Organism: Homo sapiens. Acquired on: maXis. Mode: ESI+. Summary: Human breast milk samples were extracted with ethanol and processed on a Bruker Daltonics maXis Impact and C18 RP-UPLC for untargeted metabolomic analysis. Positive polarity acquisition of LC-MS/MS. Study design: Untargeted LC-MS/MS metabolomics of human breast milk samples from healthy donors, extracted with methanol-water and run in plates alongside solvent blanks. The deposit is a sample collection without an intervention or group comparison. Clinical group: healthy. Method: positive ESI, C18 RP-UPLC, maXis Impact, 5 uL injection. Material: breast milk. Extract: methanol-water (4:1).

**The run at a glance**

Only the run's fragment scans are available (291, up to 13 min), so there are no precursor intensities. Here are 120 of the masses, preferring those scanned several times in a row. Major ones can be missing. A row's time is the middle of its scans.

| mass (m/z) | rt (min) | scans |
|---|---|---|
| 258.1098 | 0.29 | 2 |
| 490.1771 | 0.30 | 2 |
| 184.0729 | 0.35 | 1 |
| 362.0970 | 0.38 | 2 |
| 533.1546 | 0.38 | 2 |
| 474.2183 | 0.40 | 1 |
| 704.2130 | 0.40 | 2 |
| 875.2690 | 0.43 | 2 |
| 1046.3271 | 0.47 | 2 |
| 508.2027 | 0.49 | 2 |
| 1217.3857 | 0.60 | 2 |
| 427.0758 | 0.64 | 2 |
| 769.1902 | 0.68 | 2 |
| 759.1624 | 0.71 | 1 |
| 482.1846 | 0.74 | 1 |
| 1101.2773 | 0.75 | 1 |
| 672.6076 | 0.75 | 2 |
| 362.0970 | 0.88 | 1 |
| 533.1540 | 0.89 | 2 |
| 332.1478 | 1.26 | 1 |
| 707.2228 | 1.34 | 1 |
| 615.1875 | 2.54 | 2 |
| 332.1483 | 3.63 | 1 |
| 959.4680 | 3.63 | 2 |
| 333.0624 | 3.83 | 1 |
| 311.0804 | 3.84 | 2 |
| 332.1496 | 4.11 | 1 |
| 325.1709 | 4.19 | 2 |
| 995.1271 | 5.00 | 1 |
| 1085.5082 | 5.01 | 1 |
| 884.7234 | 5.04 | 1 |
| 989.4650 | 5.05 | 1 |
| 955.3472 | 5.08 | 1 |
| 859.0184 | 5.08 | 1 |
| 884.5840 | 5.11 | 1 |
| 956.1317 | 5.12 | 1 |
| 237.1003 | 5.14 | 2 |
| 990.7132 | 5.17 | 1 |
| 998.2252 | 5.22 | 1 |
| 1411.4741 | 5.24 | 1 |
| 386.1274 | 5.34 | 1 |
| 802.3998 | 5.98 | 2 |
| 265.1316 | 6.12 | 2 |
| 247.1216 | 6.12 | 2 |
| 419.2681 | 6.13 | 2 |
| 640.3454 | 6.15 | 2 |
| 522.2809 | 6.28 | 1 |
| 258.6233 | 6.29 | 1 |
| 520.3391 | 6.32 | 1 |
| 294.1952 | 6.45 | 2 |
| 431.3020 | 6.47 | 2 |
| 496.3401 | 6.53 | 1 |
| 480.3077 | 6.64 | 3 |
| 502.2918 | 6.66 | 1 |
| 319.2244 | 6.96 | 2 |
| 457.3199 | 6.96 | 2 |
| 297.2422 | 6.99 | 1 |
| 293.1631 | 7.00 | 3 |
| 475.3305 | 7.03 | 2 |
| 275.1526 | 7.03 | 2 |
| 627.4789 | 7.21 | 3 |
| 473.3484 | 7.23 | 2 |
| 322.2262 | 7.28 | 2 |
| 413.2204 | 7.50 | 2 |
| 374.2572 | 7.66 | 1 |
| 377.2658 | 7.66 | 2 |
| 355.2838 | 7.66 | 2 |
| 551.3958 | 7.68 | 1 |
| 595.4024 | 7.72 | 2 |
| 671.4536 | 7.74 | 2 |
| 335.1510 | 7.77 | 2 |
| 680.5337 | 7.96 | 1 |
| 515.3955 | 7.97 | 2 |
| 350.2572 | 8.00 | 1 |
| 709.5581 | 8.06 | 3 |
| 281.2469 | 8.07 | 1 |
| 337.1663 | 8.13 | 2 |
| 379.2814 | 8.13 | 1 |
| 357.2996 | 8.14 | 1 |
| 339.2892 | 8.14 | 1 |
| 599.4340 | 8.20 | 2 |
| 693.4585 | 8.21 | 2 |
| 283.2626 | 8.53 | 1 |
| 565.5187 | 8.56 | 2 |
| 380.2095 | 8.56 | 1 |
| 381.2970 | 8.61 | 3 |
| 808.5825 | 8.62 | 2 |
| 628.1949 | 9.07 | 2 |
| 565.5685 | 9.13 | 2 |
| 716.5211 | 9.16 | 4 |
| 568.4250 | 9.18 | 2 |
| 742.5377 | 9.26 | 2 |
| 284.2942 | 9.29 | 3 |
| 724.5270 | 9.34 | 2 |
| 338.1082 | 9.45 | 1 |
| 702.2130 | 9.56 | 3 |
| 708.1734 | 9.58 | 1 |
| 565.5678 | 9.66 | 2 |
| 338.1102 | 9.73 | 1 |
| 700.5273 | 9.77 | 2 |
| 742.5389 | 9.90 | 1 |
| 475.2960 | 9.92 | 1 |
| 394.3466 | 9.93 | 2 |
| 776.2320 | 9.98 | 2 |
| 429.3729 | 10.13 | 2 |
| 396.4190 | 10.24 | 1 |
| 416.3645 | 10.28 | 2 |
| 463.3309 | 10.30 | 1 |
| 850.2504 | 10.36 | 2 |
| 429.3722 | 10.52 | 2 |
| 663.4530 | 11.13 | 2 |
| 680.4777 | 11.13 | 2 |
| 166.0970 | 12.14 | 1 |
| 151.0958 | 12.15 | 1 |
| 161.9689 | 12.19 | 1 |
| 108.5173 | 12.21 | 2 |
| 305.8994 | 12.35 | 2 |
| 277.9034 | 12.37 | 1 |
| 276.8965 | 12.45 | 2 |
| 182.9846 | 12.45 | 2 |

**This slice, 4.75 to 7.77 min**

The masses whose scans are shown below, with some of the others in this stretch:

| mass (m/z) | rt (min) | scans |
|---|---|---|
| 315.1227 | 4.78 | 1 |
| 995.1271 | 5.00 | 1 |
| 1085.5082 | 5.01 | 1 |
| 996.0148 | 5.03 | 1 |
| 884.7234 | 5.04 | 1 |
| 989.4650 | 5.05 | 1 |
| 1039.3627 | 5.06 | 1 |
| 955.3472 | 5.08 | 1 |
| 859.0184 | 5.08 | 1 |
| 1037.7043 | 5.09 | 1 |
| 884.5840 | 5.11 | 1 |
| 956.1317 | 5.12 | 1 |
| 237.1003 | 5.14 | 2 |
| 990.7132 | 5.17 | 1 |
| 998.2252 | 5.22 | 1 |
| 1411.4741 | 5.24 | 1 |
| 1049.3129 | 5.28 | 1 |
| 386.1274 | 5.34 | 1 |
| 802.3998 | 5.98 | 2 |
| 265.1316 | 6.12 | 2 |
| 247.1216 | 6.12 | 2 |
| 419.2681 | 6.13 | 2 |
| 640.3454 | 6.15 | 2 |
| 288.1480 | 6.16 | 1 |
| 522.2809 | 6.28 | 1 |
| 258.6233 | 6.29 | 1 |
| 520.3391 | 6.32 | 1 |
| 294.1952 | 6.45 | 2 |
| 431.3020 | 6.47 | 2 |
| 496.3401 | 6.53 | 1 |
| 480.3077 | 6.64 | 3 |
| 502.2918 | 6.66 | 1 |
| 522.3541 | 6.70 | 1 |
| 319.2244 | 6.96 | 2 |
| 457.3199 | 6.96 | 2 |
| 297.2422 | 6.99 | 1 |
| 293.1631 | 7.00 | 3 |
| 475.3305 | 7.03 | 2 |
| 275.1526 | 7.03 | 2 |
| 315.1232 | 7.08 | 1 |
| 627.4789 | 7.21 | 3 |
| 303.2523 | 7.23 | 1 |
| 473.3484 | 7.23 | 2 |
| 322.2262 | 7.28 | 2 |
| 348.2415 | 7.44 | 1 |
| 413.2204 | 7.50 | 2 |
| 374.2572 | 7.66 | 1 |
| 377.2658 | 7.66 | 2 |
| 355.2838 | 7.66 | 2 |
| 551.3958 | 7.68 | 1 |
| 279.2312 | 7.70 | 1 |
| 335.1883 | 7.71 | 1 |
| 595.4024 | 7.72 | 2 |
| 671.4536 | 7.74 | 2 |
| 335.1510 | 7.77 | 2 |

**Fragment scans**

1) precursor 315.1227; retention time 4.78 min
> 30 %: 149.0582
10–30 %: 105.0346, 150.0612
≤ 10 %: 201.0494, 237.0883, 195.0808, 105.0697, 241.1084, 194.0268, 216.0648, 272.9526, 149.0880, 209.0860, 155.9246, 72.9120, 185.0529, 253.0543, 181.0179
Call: Tentatively Diethylene glycol dibenzoate, O=C(OCCOCCOC(=O)c1ccccc1)c1ccccc1 (C18H18O5, [M+H]+). Estimated probability 0.60.
Peak assignments: 149.0582: C9H9O2+ loss of C9H10O3; 105.0697: C8H9+
Ranked candidates for C18H18O5 [M+H]+: Diethylene glycol dibenzoate, O=C(OCCOCCOC(=O)c1ccccc1)c1ccccc1 60%; none of these 40%

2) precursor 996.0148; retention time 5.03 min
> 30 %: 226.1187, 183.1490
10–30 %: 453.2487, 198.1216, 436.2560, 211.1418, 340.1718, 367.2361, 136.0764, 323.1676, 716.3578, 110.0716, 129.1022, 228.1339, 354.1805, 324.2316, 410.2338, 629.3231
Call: Small ions: 129.1022 C6H13N2O+.

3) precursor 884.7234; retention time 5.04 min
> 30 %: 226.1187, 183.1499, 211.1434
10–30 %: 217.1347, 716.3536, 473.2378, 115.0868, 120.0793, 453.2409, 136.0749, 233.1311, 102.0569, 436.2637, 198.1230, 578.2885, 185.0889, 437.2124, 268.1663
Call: Small ions: 115.0868 C5H11N2O+.

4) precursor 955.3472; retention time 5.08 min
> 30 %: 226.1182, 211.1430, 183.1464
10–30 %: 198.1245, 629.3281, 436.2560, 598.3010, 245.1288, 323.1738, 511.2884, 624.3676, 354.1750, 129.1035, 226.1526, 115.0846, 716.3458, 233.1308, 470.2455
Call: Unassigned.

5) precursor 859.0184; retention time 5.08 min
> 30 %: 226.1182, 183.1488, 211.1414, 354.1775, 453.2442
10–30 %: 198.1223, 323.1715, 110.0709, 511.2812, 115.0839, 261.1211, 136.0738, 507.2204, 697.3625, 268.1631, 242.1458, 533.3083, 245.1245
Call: Small ions: 110.0709 C5H8N3+.

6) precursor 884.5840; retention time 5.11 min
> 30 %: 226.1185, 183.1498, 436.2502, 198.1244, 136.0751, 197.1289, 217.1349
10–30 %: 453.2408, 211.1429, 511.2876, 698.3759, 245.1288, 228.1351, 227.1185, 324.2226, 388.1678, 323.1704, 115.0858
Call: Small ions: 115.0858 C5H11N2O+.

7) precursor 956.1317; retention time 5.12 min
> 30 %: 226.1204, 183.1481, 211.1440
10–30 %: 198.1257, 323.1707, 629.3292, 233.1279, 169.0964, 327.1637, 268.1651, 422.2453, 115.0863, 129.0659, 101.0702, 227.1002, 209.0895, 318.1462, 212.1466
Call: Small ions: 115.0863 C5H11N2O+, 101.0702 C4H9N2O+.

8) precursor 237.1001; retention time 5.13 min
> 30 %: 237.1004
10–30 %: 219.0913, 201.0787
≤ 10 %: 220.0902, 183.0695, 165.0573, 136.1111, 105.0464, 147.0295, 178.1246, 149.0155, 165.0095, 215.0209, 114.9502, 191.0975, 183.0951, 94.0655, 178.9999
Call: Neutral losses: 2 H2O to 201.0787. Small ions: 94.0655 C6H8N+.

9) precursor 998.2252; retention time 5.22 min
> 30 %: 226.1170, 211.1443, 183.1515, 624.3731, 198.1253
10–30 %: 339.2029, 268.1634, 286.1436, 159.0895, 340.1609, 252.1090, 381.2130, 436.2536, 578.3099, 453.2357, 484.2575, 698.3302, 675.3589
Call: Not annotated.

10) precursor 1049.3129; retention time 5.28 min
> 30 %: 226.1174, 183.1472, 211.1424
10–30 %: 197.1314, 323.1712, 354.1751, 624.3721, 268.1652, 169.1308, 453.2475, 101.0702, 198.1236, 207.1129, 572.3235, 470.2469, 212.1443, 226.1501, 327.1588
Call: Small ions: 101.0702 C4H9N2O+.

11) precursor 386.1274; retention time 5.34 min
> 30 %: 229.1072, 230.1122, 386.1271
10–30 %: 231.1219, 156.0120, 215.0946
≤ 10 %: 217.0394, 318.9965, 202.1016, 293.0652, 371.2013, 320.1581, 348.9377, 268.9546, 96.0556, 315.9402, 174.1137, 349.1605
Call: C18H20N5O3S+; most likely C18H19N5O3S as [M+H]+. No structure assigned. Estimated probability 0.79.
Peak assignments: 386.1271: C18H20N5O3S+ precursor; 293.0652: C15H9N4O3+; 231.1219: C12H15N4O+ loss of C6H5NO2S; 229.1072: C12H13N4O+ loss of C6H7NO2S; 215.0946: C8H15N4OS+ loss of C10H5NO2; 96.0556: C4H6N3+
Ranked candidates for C18H19N5O3S [M+H]+: COc1ccc(C)c(Nc2nccnc2NS(=O)(=O)c2cccc(N)c2)c1 20%; none of these 80%

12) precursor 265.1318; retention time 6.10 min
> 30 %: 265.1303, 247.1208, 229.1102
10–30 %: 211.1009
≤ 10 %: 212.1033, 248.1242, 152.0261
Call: Formula candidates: C10H22N2O4P+ 0.10. Neutral losses: H2O to 247.1208, 2 H2O to 229.1102.

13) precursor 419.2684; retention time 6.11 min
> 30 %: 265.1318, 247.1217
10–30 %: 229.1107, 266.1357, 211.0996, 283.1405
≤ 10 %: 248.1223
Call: Formula candidates: C19H39N4O4S+ 0.14.

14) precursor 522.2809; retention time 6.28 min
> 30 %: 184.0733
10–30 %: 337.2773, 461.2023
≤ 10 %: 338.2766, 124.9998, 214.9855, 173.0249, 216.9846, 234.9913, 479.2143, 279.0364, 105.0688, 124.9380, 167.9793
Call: Best ion formula, uncertain: C24H45NO9P+. Estimated probability 0.78. Class: Glycerophospholipids. This scan alone may not settle the call.
Peak assignments: 184.0733: C5H15NO4P+; 124.9998: C2H6O4P+; 105.0688: C8H9+

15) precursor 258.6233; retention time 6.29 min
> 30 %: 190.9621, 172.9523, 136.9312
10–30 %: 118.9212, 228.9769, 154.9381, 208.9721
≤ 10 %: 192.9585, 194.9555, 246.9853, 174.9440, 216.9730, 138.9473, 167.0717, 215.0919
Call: Likely inorganic or metal-containing ion. Estimated probability 0.80.

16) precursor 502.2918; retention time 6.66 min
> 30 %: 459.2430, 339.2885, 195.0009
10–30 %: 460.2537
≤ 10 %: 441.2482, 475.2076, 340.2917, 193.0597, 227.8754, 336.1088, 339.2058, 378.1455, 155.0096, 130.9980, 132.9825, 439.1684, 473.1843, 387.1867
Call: Ion formula C23H46NNaO7P+; adduct and structure open.

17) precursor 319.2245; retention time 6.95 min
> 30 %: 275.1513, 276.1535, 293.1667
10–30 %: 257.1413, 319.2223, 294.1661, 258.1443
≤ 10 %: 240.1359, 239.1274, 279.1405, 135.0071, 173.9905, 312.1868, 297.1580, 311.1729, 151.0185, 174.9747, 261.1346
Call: Ion formula C18H32NaO3+; adduct and structure open. This ion alone may not settle the call. Much of the strong signal is not assigned to this ion.

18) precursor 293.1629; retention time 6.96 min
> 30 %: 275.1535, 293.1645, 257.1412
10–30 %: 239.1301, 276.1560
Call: Formula candidates: C11H25N4O3S+ 0.21. Neutral losses: 2 H2O to 257.1412, 3 H2O to 239.1301.

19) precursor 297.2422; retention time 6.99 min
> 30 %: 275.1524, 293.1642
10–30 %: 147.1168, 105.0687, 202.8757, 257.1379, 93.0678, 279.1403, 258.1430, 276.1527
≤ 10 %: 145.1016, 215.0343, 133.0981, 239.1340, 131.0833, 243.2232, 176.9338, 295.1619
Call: Ion formula C18H33O3+; adduct and structure open. This scan alone may not settle the call. Much of the strong signal is not assigned to this ion.

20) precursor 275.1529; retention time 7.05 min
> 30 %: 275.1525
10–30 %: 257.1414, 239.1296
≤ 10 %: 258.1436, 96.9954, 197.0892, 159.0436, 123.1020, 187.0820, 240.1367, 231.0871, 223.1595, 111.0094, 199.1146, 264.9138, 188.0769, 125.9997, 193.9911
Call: Neutral losses: H2O to 257.1414.

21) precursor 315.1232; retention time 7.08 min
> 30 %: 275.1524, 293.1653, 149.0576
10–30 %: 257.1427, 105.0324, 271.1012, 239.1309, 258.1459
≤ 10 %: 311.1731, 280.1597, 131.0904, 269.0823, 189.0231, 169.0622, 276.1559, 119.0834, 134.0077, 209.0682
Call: Best ion formula, uncertain: C18H19O5+. This scan alone may not settle the call. Much of the strong signal is not assigned to this ion.

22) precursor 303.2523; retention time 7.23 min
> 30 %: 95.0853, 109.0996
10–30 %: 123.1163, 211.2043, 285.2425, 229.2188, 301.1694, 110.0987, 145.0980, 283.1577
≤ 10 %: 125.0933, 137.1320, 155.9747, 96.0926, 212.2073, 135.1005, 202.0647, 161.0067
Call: A weak lead: MG 14:0, C17H34O4, [M+H]+. This scan alone may not settle the call. Estimated probability 0.67.
Peak assignments: 285.2425: C17H33O3+ loss of H2O; 211.2043: C14H27O+ loss of C3H8O3; 137.1320: C10H17+; 135.1005: C6H15O3+ loss of C11H20O; 123.1163: C9H15+; 95.0853: C7H11+

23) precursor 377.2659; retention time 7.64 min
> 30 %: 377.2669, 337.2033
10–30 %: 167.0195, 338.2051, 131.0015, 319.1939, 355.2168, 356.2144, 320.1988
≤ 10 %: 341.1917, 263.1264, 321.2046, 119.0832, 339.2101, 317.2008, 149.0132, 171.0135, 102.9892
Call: Best ion formula, uncertain: C21H38NaO4+. This ion alone may not settle the call. Much of the strong signal is not assigned to this ion.

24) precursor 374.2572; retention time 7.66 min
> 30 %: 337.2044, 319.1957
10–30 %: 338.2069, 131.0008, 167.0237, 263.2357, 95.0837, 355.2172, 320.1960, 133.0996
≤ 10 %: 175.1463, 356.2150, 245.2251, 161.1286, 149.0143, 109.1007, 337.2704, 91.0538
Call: Small ions: 109.1007 C8H13+, 91.0538 C7H7+.

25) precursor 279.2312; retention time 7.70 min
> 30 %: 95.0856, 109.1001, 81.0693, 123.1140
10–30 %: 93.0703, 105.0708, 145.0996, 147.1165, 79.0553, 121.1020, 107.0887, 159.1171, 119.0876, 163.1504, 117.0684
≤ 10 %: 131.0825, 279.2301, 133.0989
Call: Ion formula C18H31O2+; adduct and structure open. This scan alone may not settle the call. Estimated probability 0.98.
Peak assignments: 279.2301: C18H31O2+ precursor; 147.1165: C11H15+ loss of C7H16O2; 109.1001: C8H13+ loss of C10H18O2; 95.0856: C7H11+ loss of C11H20O2; 93.0703: C7H9+ loss of C11H22O2; 81.0693: C6H9+ loss of C12H22O2

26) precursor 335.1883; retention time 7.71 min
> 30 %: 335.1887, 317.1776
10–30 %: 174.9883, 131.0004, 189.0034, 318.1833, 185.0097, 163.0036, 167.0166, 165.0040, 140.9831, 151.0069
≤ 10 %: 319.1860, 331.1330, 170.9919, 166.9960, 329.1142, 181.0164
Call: Formula candidates: C19H28ClN2O+ 0.08. Neutral losses: H2O to 317.1776.

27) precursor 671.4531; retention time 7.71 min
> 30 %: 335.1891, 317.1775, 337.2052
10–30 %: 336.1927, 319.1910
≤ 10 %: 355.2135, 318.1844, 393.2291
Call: Formula candidates: C32H69N2O8P2+ 0.11.

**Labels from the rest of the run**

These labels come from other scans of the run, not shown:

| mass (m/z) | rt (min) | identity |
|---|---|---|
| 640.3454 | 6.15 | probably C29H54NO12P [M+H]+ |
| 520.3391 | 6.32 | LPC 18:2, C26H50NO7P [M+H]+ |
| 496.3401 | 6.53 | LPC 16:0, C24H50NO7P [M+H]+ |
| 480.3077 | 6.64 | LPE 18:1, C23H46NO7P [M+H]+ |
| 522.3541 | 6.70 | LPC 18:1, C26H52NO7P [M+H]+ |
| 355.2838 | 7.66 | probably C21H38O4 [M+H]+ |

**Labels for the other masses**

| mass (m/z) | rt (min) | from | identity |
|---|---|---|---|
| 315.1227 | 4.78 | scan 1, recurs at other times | tentatively Diethylene glycol dibenzoate, C18H18O5 [M+H]+, usually a lab contaminant (perhaps background, or a peak's tail) |
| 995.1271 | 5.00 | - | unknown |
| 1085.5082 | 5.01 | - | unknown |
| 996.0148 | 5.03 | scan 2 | unknown |
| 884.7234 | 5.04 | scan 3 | unknown |
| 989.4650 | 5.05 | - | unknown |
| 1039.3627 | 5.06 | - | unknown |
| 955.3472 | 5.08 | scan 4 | unknown |
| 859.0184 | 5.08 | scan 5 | unknown |
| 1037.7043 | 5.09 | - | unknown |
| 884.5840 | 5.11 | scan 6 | unknown |
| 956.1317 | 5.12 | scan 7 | unknown |
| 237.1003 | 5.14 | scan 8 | unknown |
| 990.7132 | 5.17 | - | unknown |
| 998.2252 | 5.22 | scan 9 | unknown |
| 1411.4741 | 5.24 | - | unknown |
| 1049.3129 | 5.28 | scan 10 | unknown |
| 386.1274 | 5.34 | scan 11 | probably C18H19N5O3S [M+H]+ |
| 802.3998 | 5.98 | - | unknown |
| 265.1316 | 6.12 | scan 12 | unknown |
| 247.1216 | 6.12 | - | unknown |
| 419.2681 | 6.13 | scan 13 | unknown |
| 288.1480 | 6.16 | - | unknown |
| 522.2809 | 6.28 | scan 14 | tentatively C24H45NO9P+ |
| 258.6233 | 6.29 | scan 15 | probably an inorganic or metal-containing ion |
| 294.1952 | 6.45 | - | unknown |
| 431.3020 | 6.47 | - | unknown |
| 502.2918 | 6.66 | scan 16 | probably C23H46NNaO7P+ |
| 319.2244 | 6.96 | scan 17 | probably C18H32NaO3+ (the spectrum may be mixed) |
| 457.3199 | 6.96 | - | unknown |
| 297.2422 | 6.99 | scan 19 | probably C18H33O3+ (the spectrum may be mixed) |
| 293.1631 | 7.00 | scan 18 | unknown |
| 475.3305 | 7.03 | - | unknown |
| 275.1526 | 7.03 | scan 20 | unknown |
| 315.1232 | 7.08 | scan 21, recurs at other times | tentatively C18H19O5+ (the spectrum may be mixed) (perhaps background, or a peak's tail) |
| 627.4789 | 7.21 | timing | probably [2M+Na]+ of the molecule that gives 303.2523 (tentatively MG 14:0) |
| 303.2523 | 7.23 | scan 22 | tentatively MG 14:0, C17H34O4 [M+H]+ |
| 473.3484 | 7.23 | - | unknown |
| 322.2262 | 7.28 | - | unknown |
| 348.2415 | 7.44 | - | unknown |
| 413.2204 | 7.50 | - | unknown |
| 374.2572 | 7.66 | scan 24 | unknown |
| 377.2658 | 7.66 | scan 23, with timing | probably [M+Na]+ of the molecule that gives 355.2838 (C21H38O4) |
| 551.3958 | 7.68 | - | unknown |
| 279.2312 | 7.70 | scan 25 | probably C18H31O2+ |
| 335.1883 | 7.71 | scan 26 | unknown |
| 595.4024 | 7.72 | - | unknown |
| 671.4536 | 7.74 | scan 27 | unknown |
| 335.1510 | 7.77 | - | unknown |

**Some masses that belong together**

- At 7.23 min, 2 masses probably come from one molecule, tentatively MG 14:0 (C17H34O4): 303.2523 [M+H]+ and 627.4789 [2M+Na]+.
- At 7.66 min, 2 masses probably come from one molecule, C21H38O4: 355.2838 [M+H]+ and 377.2658 [M+Na]+.